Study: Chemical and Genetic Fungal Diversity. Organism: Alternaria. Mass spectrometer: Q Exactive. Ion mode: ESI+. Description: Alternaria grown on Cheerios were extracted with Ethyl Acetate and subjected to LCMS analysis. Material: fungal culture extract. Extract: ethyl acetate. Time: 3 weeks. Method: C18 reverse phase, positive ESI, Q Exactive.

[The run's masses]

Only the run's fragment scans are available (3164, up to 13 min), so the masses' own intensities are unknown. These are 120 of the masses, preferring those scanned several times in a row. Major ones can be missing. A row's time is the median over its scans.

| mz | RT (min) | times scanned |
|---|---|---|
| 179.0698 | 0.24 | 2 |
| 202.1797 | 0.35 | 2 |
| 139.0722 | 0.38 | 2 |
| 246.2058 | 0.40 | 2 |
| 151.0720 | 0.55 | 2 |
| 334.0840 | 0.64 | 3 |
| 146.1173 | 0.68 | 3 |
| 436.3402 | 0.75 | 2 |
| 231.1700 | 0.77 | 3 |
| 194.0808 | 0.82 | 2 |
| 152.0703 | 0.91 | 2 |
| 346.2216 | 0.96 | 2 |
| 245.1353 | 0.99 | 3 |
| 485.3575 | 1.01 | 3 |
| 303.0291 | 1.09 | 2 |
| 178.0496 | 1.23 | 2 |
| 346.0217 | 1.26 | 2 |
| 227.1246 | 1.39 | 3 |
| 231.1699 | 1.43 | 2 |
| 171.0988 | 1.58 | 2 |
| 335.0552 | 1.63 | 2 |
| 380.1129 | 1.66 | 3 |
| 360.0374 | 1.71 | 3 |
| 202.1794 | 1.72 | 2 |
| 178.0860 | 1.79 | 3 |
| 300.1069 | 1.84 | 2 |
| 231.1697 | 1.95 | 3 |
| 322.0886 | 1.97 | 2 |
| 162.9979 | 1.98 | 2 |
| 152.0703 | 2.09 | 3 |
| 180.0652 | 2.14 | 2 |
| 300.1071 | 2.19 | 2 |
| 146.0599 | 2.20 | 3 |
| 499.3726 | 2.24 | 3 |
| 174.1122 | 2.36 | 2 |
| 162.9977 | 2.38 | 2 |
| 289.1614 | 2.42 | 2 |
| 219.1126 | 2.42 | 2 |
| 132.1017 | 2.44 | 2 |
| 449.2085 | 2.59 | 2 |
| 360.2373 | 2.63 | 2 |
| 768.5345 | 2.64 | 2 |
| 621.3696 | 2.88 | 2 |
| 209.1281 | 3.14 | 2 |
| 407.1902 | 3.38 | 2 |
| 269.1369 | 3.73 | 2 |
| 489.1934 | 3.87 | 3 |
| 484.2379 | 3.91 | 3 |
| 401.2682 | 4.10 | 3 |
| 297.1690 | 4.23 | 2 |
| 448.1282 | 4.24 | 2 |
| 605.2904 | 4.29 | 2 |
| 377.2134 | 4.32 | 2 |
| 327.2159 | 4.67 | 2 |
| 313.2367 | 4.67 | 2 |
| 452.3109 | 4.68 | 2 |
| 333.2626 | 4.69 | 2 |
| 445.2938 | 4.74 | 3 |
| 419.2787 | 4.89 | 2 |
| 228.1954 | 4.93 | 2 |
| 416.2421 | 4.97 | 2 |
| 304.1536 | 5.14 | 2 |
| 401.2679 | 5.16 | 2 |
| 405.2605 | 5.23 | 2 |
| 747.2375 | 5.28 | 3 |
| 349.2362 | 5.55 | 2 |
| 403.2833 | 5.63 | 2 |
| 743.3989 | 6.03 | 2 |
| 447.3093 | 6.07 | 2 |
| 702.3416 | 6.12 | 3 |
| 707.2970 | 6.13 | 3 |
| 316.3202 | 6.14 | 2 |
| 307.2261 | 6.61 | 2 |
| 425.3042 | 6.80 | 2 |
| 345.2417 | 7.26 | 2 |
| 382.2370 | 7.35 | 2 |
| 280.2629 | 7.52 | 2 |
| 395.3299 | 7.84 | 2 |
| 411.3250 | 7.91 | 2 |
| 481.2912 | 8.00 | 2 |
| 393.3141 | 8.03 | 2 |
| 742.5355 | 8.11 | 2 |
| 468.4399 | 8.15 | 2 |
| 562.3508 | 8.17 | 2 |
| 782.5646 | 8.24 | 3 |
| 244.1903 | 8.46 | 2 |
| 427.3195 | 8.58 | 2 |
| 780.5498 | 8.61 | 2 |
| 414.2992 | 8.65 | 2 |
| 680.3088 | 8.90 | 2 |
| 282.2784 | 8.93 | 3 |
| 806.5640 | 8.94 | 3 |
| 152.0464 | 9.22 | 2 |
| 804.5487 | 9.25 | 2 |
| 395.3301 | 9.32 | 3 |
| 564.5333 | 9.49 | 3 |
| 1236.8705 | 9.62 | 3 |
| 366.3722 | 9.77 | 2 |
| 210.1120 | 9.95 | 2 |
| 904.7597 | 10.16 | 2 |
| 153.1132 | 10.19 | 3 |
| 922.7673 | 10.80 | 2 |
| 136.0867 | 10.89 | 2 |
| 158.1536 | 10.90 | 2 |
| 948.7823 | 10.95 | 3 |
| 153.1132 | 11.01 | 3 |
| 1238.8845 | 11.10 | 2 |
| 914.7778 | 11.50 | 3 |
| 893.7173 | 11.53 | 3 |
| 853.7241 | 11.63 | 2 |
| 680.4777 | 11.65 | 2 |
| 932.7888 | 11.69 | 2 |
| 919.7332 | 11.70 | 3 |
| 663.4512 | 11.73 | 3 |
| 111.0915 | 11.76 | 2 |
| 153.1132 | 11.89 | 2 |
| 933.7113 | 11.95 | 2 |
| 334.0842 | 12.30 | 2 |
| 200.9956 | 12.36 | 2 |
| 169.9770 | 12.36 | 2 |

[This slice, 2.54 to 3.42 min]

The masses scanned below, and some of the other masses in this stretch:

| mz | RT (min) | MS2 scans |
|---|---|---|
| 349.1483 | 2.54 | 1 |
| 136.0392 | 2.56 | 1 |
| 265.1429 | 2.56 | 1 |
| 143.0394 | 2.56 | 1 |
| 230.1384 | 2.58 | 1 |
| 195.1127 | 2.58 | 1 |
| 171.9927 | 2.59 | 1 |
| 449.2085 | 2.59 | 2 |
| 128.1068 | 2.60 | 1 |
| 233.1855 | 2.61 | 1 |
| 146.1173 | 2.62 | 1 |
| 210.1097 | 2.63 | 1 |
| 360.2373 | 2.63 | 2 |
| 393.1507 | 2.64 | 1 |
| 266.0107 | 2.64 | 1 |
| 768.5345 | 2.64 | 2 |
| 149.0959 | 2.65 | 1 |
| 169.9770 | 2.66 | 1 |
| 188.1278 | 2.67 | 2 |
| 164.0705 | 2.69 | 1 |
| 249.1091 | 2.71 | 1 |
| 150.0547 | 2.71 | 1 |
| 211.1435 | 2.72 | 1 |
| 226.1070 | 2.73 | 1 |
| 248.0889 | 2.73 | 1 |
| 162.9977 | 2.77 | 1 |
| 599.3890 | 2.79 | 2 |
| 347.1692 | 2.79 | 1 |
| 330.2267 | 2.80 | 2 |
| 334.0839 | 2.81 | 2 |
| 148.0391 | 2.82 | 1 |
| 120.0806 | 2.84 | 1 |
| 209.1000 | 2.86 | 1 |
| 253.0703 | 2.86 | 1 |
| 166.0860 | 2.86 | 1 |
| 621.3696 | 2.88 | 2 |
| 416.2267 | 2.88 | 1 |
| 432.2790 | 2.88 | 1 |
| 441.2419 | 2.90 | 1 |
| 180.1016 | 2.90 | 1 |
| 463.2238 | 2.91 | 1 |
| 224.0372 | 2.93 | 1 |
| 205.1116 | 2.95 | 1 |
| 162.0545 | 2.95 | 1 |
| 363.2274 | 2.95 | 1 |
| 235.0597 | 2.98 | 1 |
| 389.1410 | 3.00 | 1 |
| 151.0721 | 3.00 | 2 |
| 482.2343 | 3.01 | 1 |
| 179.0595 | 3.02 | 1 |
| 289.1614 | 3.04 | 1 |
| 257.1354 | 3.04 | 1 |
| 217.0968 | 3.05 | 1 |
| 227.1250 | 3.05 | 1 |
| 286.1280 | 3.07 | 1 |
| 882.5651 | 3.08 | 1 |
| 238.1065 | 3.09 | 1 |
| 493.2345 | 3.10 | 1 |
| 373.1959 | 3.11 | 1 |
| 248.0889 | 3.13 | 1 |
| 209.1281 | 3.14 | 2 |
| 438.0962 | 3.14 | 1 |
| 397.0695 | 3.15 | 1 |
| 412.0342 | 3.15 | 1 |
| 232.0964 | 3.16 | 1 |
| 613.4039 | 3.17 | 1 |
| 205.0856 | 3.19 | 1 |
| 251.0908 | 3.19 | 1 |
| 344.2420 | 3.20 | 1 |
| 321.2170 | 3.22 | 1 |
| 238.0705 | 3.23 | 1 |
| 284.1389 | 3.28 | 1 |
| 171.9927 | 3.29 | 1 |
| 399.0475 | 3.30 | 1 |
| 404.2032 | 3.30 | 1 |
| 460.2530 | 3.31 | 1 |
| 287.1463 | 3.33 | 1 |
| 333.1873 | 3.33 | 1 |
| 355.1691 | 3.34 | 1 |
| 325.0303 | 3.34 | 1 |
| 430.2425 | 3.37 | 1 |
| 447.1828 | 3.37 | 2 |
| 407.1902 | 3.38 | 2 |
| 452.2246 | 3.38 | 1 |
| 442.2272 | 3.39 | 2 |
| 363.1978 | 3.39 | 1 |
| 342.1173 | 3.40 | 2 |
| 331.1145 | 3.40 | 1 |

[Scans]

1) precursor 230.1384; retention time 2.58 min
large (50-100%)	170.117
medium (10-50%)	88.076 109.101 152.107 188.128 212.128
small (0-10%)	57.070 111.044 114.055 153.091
Ion formula C11H20NO4+; adduct and structure open.
Peak assignments: 57.070 = C4H9+; 88.076 = C4H10NO+; 109.101 = C8H13+; 111.044 = C6H7O2+; 114.055 = C5H8NO2+; 152.107 = C9H14NO+; 153.091 = C9H13O2+; 170.117 = C9H16NO2+; 188.128 = C9H18NO3+; 212.128 = C11H18NO3+

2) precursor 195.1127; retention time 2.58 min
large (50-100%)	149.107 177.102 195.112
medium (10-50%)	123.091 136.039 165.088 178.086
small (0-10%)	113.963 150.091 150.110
Ion formula C10H15N2O2+; adduct and structure open.
Candidates for C10H14N2O2 [M+H]+, with the chance of each: 3-ethyl-4-(1H-imidazol-5-ylmethyl)oxolan-2-one, CCC1C(=O)OCC1Cc1cnc[nH]1 0.11; Laccarin, CC(O)=C1C(O)=NC2C1=NCCC2C 0.07; 3-(4,5,6,7-tetrahydro-1H-benzimidazol-2-yl)propanoic acid, O=C(O)CCc1nc2c([nH]1)CCCC2 0.04; none of these 0.78
Peak assignments: 123.091 = C7H11N2+; 136.039 = C7H6NO2+; 149.107 = C9H13N2+; 150.091 = C9H12NO+; 177.102 = C10H13N2O+; 178.086 = C10H12NO2+; 195.112 = C10H15N2O2+ (precursor)

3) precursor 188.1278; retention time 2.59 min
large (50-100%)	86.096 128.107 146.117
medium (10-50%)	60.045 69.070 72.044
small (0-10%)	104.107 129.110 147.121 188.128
Ion formula C9H18NO3+; adduct and structure open. Likely class: Carboxylic acids and derivatives. May be an in-source fragment.
Peak assignments: 60.045 = C2H6NO+; 69.070 = C5H9+; 72.044 = C3H6NO+; 86.096 = C5H12N+; 104.107 = C5H14NO+; 128.107 = C7H14NO+; 146.117 = C7H16NO2+; 188.128 = C9H18NO3+ (precursor)

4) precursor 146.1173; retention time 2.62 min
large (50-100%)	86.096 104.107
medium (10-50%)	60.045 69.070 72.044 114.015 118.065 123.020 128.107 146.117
Ion formula C7H16NO2+; adduct and structure open. May be an in-source fragment.
Peak assignments: 60.045 = C2H6NO+; 69.070 = C5H9+; 72.044 = C3H6NO+; 86.096 = C5H12N+; 104.107 = C5H14NO+; 128.107 = C7H14NO+; 146.117 = C7H16NO2+ (precursor)

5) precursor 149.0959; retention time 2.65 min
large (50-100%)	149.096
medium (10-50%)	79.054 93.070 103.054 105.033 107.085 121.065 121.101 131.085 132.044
Ion formula C10H13O+; adduct and structure open.
Peak assignments: 79.054 = C6H7+; 93.070 = C7H9+; 103.054 = C8H7+; 105.033 = C7H5O+; 107.085 = C8H11+; 121.065 = C8H9O+; 131.085 = C10H11+; 149.096 = C10H13O+ (precursor)

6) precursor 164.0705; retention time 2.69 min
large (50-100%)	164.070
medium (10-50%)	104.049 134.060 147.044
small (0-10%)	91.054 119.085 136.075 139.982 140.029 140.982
Ion formula C9H10NO2+; adduct and structure open.
Peak assignments: 91.054 = C7H7+; 104.049 = C7H6N+; 134.060 = C8H8NO+; 136.075 = C8H10NO+; 147.044 = C9H7O2+; 164.070 = C9H10NO2+ (precursor)

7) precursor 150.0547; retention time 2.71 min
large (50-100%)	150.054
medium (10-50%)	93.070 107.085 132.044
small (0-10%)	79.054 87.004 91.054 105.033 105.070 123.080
Likely formula C8H7NO2 ([M+H]+, ion C8H8NO2+).

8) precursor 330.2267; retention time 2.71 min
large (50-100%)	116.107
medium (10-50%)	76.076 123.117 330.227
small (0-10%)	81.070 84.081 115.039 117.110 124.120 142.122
Likely formula C17H31NO5 ([M+H]+, ion C17H32NO5+). Likely class: Fatty Acyls.
Candidates for C17H31NO5 [M+H]+, with the chance of each: COCCN1C(C)(C)CC(OC(=O)CCCC(=O)O)CC1(C)C (in silico) 0.09; COCCN1C(C)(C)CC(OC(=O)CCC(=O)OC)CC1(C)C (in silico) 0.06; none of these 0.85
Peak assignments: 76.076 = C3H10NO+; 81.070 = C6H9+; 84.081 = C5H10N+; 115.039 = C5H7O3+; 116.107 = C6H14NO+; 123.117 = C9H15+; 142.122 = C8H16NO+; 330.227 = C17H32NO5+ (precursor)

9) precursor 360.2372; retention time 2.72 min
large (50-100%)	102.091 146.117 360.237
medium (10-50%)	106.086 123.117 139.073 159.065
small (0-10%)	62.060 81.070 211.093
Likely formula C18H33NO6 ([M+H]+, ion C18H34NO6+).
Candidates for C18H33NO6 [M+H]+, with the chance of each: COC(=O)CCC(=O)OC1CC(C)(C)N(OCC(C)(C)O)C(C)(C)C1 0.04; CC(C)(O)CON1C(C)(C)CC(OC(=O)CCCC(=O)O)CC1(C)C 0.03; CC1(C)CC(O)CC(C)(C)N1CCOCCOC(=O)CCCC(=O)O (in silico) 0.03; none of these 0.90
Peak assignments: 62.060 = C2H8NO+; 81.070 = C6H9+; 102.091 = C5H12NO+; 106.086 = C4H12NO2+; 123.117 = C9H15+; 146.117 = C7H16NO2+; 159.065 = C7H11O4+; 360.237 = C18H34NO6+ (precursor)

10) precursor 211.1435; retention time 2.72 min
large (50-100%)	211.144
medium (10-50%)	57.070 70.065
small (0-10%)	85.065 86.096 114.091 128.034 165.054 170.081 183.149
Likely formula C11H18N2O2 ([M+H]+, ion C11H19N2O2+). Likely class: Carboxylic acids and derivatives.
Candidates for C11H18N2O2 [M+H]+, with the chance of each: Cyclo(proline-leucine), CC(C)CC1NC(=O)C2CCCN2C1=O 0.29; CC(C)CC1C(=O)NC2CCCN2C1=O 0.04; none of these 0.67
Peak assignments: 57.070 = C4H9+; 70.065 = C4H8N+; 85.065 = C5H9O+; 86.096 = C5H12N+; 114.091 = C6H12NO+; 183.149 = C10H19N2O+; 211.144 = C11H19N2O2+ (precursor)

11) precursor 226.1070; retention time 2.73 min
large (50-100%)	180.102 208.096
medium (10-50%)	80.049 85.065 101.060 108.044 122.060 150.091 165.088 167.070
Likely formula C11H15NO4 ([M+H]+, ion C11H16NO4+).
Candidates for C11H15NO4 [M+H]+, with the chance of each: 5-[2-formyl-5-(hydroxymethyl)pyrrol-1-yl]pentanoic acid, O=Cc1ccc(CO)n1CCCCC(=O)O (in silico) 0.11; none of these 0.89
Peak assignments: 80.049 = C5H6N+; 85.065 = C5H9O+; 101.060 = C5H9O2+; 108.044 = C6H6NO+; 122.060 = C7H8NO+; 150.091 = C9H12NO+; 167.070 = C9H11O3+; 180.102 = C10H14NO2+; 208.096 = C11H14NO3+

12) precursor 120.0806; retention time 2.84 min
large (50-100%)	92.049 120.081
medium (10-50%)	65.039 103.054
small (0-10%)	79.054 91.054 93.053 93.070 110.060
Ion formula C8H10N+; adduct and structure open.
Peak assignments: 65.039 = C5H5+; 92.049 = C6H6N+; 93.070 = C7H9+; 103.054 = C8H7+; 120.081 = C8H10N+ (precursor)

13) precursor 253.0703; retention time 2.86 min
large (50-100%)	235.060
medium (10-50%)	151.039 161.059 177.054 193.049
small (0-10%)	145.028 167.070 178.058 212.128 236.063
Likely formula C12H12O6 ([M+H]+, ion C12H13O6+).
Peak assignments: 145.028 = C9H5O2+; 151.039 = C8H7O3+; 161.059 = C10H9O2+; 167.070 = C9H11O3+; 177.054 = C10H9O3+; 193.049 = C10H9O4+; 235.060 = C12H11O5+

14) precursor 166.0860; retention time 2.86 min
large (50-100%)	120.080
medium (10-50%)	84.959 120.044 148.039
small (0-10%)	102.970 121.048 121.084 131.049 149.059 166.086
Ion formula C9H12NO2+; adduct and structure open.
Peak assignments: 120.044 = C7H6NO+; 120.080 = C8H10N+; 166.086 = C9H12NO2+ (precursor)

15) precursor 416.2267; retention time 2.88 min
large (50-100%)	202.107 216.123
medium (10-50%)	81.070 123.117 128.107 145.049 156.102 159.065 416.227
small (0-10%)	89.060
Likely formula C20H33NO8 ([M+H]+, ion C20H34NO8+).
Peak assignments: 81.070 = C6H9+; 89.060 = C4H9O2+; 123.117 = C9H15+; 128.107 = C7H14NO+; 145.049 = C6H9O4+; 156.102 = C8H14NO2+; 159.065 = C7H11O4+; 202.107 = C9H16NO4+; 216.123 = C10H18NO4+; 416.227 = C20H34NO8+ (precursor)

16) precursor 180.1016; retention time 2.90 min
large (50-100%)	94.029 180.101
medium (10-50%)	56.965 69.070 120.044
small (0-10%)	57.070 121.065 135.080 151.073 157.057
Ion formula C10H14NO2+; adduct and structure open.
Peak assignments: 57.070 = C4H9+; 69.070 = C5H9+; 94.029 = C5H4NO+; 120.044 = C7H6NO+; 121.065 = C8H9O+; 135.080 = C9H11O+; 180.101 = C10H14NO2+ (precursor)

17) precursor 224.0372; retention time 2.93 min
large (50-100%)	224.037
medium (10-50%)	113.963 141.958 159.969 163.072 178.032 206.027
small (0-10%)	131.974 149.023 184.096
Ion formula probably C10H10NO3S+. This ion alone may not settle the call.
Peak assignments: 113.963 = C3NO2S+; 131.974 = C3H2NO3S+; 141.958 = C4NO3S+; 149.023 = C8H5O3+; 178.032 = C9H8NOS+; 206.027 = C10H8NO2S+; 224.037 = C10H10NO3S+ (precursor)

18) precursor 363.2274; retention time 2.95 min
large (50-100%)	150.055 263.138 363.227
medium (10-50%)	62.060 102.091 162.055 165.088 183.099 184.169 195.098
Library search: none. Formula candidates: C20H31N2O4+, score 0.09. Low-mass fragments fit 102.091 C5H12NO+, 62.060 C2H8NO+.

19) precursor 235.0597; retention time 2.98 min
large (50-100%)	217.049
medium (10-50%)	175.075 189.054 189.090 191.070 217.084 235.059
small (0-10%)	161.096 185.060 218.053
Likely formula C12H10O5 ([M+H]+, ion C12H11O5+).
Candidates for C12H10O5 [M+H]+, with the chance of each: Cc1cc(=O)c2c(CC(=O)O)cc(O)cc2o1 0.12; Anhydrobrazilic Acid, COc1ccc2c(=O)c(CC(=O)O)coc2c1 0.08; 6-acetyl-5,7-dihydroxy-2-methylchromen-4-one, CC(=O)c1c(O)cc2oc(C)cc(=O)c2c1O 0.04; none of these 0.76
Peak assignments: 189.054 = C11H9O3+; 191.070 = C11H11O3+; 217.049 = C12H9O4+; 235.059 = C12H11O5+ (precursor)

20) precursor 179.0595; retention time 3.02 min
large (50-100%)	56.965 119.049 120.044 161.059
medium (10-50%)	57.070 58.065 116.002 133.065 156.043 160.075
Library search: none. No confident formula. Low-mass fragments fit 58.065 C3H8N+, 57.070 C4H9+.

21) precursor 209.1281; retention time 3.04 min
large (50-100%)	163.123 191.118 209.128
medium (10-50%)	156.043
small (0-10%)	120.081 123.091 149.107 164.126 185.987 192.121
Ion formula C11H17N2O2+; adduct and structure open.
Peak assignments: 123.091 = C7H11N2+; 149.107 = C9H13N2+; 163.123 = C10H15N2+; 191.118 = C11H15N2O+; 209.128 = C11H17N2O2+ (precursor)

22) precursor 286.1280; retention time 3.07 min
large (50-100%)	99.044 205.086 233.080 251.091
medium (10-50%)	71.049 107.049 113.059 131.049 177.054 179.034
Likely formula C13H16O6 ([M+NH4]+, ion C13H20NO6+).
Peak assignments: 71.049 = C4H7O+; 99.044 = C5H7O2+; 107.049 = C7H7O+; 113.059 = C6H9O2+; 131.049 = C9H7O+; 177.054 = C10H9O3+; 205.086 = C12H13O3+; 233.080 = C13H13O4+; 251.091 = C13H15O5+

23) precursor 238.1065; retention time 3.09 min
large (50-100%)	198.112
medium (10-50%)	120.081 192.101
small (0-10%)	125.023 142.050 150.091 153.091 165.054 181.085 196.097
Likely formula C12H15NO4 ([M+H]+, ion C12H16NO4+).
Peak assignments: 120.081 = C8H10N+; 150.091 = C9H12NO+; 153.091 = C9H13O2+; 165.054 = C9H9O3+; 181.085 = C10H13O3+; 192.101 = C11H14NO2+

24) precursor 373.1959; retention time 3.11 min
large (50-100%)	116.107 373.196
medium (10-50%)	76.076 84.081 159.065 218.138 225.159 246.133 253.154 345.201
Likely formula C17H28N2O7 ([M+H]+, ion C17H29N2O7+).
Peak assignments: 76.076 = C3H10NO+; 84.081 = C5H10N+; 116.107 = C6H14NO+; 159.065 = C7H11O4+; 218.138 = C10H20NO4+; 225.159 = C12H21N2O2+; 246.133 = C11H20NO5+; 253.154 = C13H21N2O3+; 345.201 = C16H29N2O6+; 373.196 = C17H29N2O7+ (precursor)

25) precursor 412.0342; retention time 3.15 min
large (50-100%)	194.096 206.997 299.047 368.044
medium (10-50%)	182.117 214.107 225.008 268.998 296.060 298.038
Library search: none. Formula candidates: C18H16Cl2NO6+, score 0.11. Losses from the precursor: CO2 to 368.044.

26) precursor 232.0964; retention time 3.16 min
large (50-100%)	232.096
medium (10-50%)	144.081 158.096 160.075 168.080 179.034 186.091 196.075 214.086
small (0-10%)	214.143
Likely formula C13H13NO3 ([M+H]+, ion C13H14NO3+).
Candidates for C13H13NO3 [M+H]+, with the chance of each: 5-(1H-indol-3-yl)-2-oxopentanoic acid, O=C(O)C(=O)CCCc1c[nH]c2ccccc12 0.19; none of these 0.81
Peak assignments: 144.081 = C10H10N+; 158.096 = C11H12N+; 160.075 = C10H10NO+; 168.080 = C12H10N+; 186.091 = C12H12NO+; 196.075 = C13H10NO+; 214.086 = C13H12NO2+; 232.096 = C13H14NO3+ (precursor)

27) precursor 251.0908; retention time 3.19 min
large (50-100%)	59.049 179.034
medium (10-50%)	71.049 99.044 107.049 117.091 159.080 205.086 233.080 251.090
Likely formula C13H14O5 ([M+H]+, ion C13H15O5+).
Peak assignments: 59.049 = C3H7O+; 71.049 = C4H7O+; 99.044 = C5H7O2+; 107.049 = C7H7O+; 159.080 = C11H11O+; 179.034 = C9H7O4+; 205.086 = C12H13O3+; 233.080 = C13H13O4+; 251.090 = C13H15O5+ (precursor)

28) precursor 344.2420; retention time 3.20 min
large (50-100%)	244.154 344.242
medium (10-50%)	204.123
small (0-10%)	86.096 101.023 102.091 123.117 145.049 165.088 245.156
Likely formula C18H33NO5 ([M+H]+, ion C18H34NO5+). Likely class: Fatty Acyls.
Candidates for C18H33NO5 [M+H]+, with the chance of each: CC(C)OC(=O)CCC(=O)OCCN1C(C)(C)CC(O)CC1(C)C (in silico) 0.08; COC(C)C(=O)CCC(=O)OCCN1C(C)(C)CC(O)CC1(C)C 0.06; CCCOC(=O)CCC(=O)OCCN1C(C)(C)CC(O)CC1(C)C (in silico) 0.04; none of these 0.82
Peak assignments: 86.096 = C5H12N+; 101.023 = C4H5O3+; 102.091 = C5H12NO+; 123.117 = C9H15+; 145.049 = C6H9O4+; 204.123 = C9H18NO4+; 244.154 = C12H22NO4+; 344.242 = C18H34NO5+ (precursor)

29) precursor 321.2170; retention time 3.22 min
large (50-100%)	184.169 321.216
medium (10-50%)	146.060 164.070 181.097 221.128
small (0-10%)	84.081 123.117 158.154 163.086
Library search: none. Formula candidates: C18H29N2O3+, score 0.38. Low-mass fragments fit 158.154 C9H20NO+, 123.117 C9H15+, 84.081 C5H10N+. Often a marker: 84.081 (lysine or pipecolate immonium); isomers are possible.

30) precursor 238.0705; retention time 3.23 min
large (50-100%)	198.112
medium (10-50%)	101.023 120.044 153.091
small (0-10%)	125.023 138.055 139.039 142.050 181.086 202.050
Likely formula C11H11NO5 ([M+H]+, ion C11H12NO5+). Much of the strong signal is not assigned to this ion.

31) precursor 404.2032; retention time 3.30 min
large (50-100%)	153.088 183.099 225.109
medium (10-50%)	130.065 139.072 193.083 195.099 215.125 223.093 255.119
Ion formula probably C20H31NNaO6+. This ion alone may not settle the call.
Peak assignments: 130.065 = C9H8N+; 139.072 = C6H12NaO2+; 153.088 = C7H14NaO2+; 183.099 = C8H16NaO3+; 193.083 = C9H14NaO3+; 195.099 = C9H16NaO3+; 215.125 = C9H20NaO4+; 223.093 = C10H16NaO4+; 225.109 = C10H18NaO4+; 255.119 = C11H20NaO5+

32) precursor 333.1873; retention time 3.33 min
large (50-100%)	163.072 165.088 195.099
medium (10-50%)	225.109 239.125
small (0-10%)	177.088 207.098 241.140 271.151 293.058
Likely formula C12H24N6O5 ([M+H]+, ion C12H25N6O5+).
Candidates for C12H24N6O5 [M+H]+, with the chance of each: COCN(COC)c1nc(NCO)nc(N(COC)COC)n1 0.47; COCNc1nc(N(CO)COC)nc(N(COC)COC)n1 0.30; none of these 0.23
Peak assignments: 163.072 = C6H7N6+; 165.088 = C6H9N6+; 177.088 = C7H9N6+; 239.125 = C9H15N6O2+; 241.140 = C9H17N6O2+; 271.151 = C10H19N6O3+

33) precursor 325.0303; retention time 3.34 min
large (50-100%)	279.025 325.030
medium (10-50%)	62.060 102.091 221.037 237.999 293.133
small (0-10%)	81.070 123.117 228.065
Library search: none. Formula candidates: C13H13N2O4S2+, score 0.80. If right, neutral C13H12N2O4S2, [M+H]+. Assuming C13H13N2O4S2+: fragments: 279.025 C12H11N2O2S2+, 237.999 C10H8NO2S2+, 228.065 C13H10NO3+, 221.037 C10H9N2O2S+, 81.070 C6H9+. Losses from the precursor: CH2O2 to 279.025.

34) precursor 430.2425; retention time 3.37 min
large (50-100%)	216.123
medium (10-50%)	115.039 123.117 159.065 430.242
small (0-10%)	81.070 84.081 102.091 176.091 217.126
Ion formula C21H36NO8+; adduct and structure open.
Peak assignments: 81.070 = C6H9+; 84.081 = C5H10N+; 102.091 = C5H12NO+; 115.039 = C5H7O3+; 123.117 = C9H15+; 159.065 = C7H11O4+; 176.091 = C7H14NO4+; 216.123 = C10H18NO4+; 430.242 = C21H36NO8+ (precursor)

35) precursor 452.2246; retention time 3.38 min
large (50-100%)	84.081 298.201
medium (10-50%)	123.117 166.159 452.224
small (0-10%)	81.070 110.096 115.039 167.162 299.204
Tentatively COC(=O)CCC(=O)OCCN1C(C)(C)CC(OC(=O)CCC(=O)OC)CC1(C)C (C21H35NO8, [M+Na]+).
Candidates for C21H35NO8 [M+Na]+, with the chance of each: COC(=O)CCC(=O)OCCN1C(C)(C)CC(OC(=O)CCC(=O)OC)CC1(C)C 0.52; none of these 0.48
Peak assignments: 84.081 = C5H10N+; 123.117 = C9H15+; 166.159 = C11H20N+; 298.201 = C16H28NO4+; 452.224 = C21H35NNaO8+ (precursor)

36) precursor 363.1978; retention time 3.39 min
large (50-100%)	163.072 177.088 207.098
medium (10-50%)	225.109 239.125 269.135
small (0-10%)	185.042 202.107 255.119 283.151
Likely formula C13H26N6O6 ([M+H]+, ion C13H27N6O6+).
Candidates for C13H26N6O6 [M+H]+, with the chance of each: COCN(CO)c1nc(N(CO)COC)nc(N(COC)COC)n1 0.46; COCN(COC)c1nc(N(CO)CO)nc(N(COC)COC)n1 0.23; none of these 0.31
Peak assignments: 163.072 = C6H7N6+; 177.088 = C7H9N6+; 202.107 = C9H16NO4+; 269.135 = C10H17N6O3+; 283.151 = C11H19N6O3+

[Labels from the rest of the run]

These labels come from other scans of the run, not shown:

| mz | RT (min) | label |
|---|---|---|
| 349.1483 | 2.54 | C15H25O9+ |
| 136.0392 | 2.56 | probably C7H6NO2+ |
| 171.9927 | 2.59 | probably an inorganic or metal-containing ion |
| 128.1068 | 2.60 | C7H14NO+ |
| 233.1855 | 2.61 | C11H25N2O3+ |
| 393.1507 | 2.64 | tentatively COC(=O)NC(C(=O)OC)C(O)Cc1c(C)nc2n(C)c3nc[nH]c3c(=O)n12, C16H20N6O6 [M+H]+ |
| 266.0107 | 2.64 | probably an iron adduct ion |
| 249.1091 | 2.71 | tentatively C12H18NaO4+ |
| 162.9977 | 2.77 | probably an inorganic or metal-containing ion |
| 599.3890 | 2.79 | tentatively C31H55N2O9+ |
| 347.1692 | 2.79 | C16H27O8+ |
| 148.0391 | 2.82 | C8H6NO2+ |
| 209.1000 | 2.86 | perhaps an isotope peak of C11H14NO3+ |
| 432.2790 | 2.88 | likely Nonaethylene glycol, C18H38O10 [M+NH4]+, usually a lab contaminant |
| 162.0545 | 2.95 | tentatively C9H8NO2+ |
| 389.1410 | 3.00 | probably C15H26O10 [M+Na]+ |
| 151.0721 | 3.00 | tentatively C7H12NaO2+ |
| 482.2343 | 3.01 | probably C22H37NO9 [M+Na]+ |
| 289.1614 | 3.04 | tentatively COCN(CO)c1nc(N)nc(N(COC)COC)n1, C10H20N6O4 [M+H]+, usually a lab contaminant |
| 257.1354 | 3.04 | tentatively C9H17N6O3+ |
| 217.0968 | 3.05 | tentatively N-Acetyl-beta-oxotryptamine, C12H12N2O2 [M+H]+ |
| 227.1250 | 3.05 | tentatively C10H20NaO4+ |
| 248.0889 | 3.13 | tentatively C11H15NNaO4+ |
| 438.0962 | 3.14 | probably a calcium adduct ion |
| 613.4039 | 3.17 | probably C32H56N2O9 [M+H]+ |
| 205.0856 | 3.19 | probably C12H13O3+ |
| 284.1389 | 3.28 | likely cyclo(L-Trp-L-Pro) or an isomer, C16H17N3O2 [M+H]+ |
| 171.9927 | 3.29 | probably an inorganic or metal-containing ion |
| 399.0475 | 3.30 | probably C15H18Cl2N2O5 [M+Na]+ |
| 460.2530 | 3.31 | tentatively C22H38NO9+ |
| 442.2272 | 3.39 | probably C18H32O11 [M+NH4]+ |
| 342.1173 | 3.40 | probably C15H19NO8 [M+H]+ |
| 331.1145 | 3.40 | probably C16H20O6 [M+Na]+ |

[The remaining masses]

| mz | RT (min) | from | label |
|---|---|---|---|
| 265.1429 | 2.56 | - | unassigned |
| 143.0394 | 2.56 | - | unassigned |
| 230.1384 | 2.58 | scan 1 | C11H20NO4+ |
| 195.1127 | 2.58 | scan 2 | C10H15N2O2+ |
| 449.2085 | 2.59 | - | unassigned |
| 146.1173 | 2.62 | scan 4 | C7H16NO2+ |
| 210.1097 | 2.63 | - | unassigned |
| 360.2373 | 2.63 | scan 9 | probably C18H33NO6 [M+H]+ |
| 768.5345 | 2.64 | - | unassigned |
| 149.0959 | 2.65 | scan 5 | C10H13O+ |
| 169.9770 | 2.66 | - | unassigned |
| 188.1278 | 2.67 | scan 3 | C9H18NO3+ |
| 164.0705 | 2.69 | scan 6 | C9H10NO2+ |
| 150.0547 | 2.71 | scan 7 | probably C8H7NO2 [M+H]+ |
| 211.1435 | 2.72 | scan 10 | probably C11H18N2O2 [M+H]+ |
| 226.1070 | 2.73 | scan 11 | probably C11H15NO4 [M+H]+ |
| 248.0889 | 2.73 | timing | probably [M+Na]+ of the molecule that gives 226.1070 (C11H15NO4) |
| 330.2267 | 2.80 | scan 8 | probably C17H31NO5 [M+H]+ |
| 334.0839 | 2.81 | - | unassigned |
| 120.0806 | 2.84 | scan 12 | C8H10N+ |
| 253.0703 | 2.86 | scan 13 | probably C12H12O6 [M+H]+ |
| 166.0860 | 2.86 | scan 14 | C9H12NO2+ |
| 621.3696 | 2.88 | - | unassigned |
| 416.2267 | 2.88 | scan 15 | probably C20H33NO8 [M+H]+ |
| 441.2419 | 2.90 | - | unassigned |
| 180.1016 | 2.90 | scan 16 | C10H14NO2+ |
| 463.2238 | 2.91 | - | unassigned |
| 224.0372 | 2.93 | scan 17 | tentatively C10H10NO3S+ |
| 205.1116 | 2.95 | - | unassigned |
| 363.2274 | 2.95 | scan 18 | unassigned |
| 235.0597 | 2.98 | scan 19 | probably C12H10O5 [M+H]+ |
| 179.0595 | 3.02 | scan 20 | unassigned |
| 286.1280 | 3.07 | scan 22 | probably C13H16O6 [M+NH4]+ |
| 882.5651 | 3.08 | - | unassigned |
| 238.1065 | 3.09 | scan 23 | probably C12H15NO4 [M+H]+ |
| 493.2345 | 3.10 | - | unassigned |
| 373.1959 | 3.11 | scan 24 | probably C17H28N2O7 [M+H]+ |
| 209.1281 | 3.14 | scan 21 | C11H17N2O2+ |
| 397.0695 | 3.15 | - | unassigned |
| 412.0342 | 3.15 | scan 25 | unassigned |
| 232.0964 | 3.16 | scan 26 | probably C13H13NO3 [M+H]+ |
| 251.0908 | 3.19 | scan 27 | probably C13H14O5 [M+H]+ |
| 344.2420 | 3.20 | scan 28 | probably C18H33NO5 [M+H]+ |
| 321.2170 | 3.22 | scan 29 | unassigned |
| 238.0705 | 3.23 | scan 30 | probably C11H11NO5 [M+H]+ (the spectrum may be mixed) |
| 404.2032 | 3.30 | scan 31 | tentatively C20H31NNaO6+ |
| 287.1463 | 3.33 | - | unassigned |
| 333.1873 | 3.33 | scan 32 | probably C12H24N6O5 [M+H]+ |
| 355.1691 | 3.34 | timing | probably [M+Na]+ of the molecule that gives 333.1873 (C12H24N6O5) |
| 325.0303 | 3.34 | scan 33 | unassigned |
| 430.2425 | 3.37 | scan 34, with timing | probably [M+H]+ of the molecule that gives 452.2246 (C21H35NO8), usually a lab contaminant |
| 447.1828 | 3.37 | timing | probably [M+Na]+ of the molecule that gives 442.2272 (C18H32O11) |
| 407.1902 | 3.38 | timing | probably [M+H-H2O]+ of the molecule that gives 442.2272 (C18H32O11) |
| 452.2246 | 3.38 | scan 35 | tentatively COC(=O)CCC(=O)OCCN1C(C)(C)CC(OC(=O)CCC(=O)OC)CC1(C)C, C21H35NO8 [M+Na]+, usually a lab contaminant |
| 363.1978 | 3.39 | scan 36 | probably C13H26N6O6 [M+H]+ |

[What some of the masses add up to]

- At 2.73 min, 2 masses probably come from one molecule, C11H15NO4: 226.1070 [M+H]+ and 248.0889 [M+Na]+.
- At 3.33 min, 2 masses probably come from one molecule, C12H24N6O5: 333.1873 [M+H]+ and 355.1691 [M+Na]+.
- At 3.38 min, 2 masses probably come from one molecule, tentatively COC(=O)CCC(=O)OCCN1C(C)(C)CC(OC(=O)CCC(=O)OC)CC1(C)C (C21H35NO8), usually a lab contaminant: 452.2246 [M+Na]+ and 430.2425 [M+H]+.
- At 3.39 min, 3 masses probably come from one molecule, C18H32O11: 442.2272 [M+NH4]+, 447.1828 [M+Na]+ and 407.1902 [M+H-H2O]+.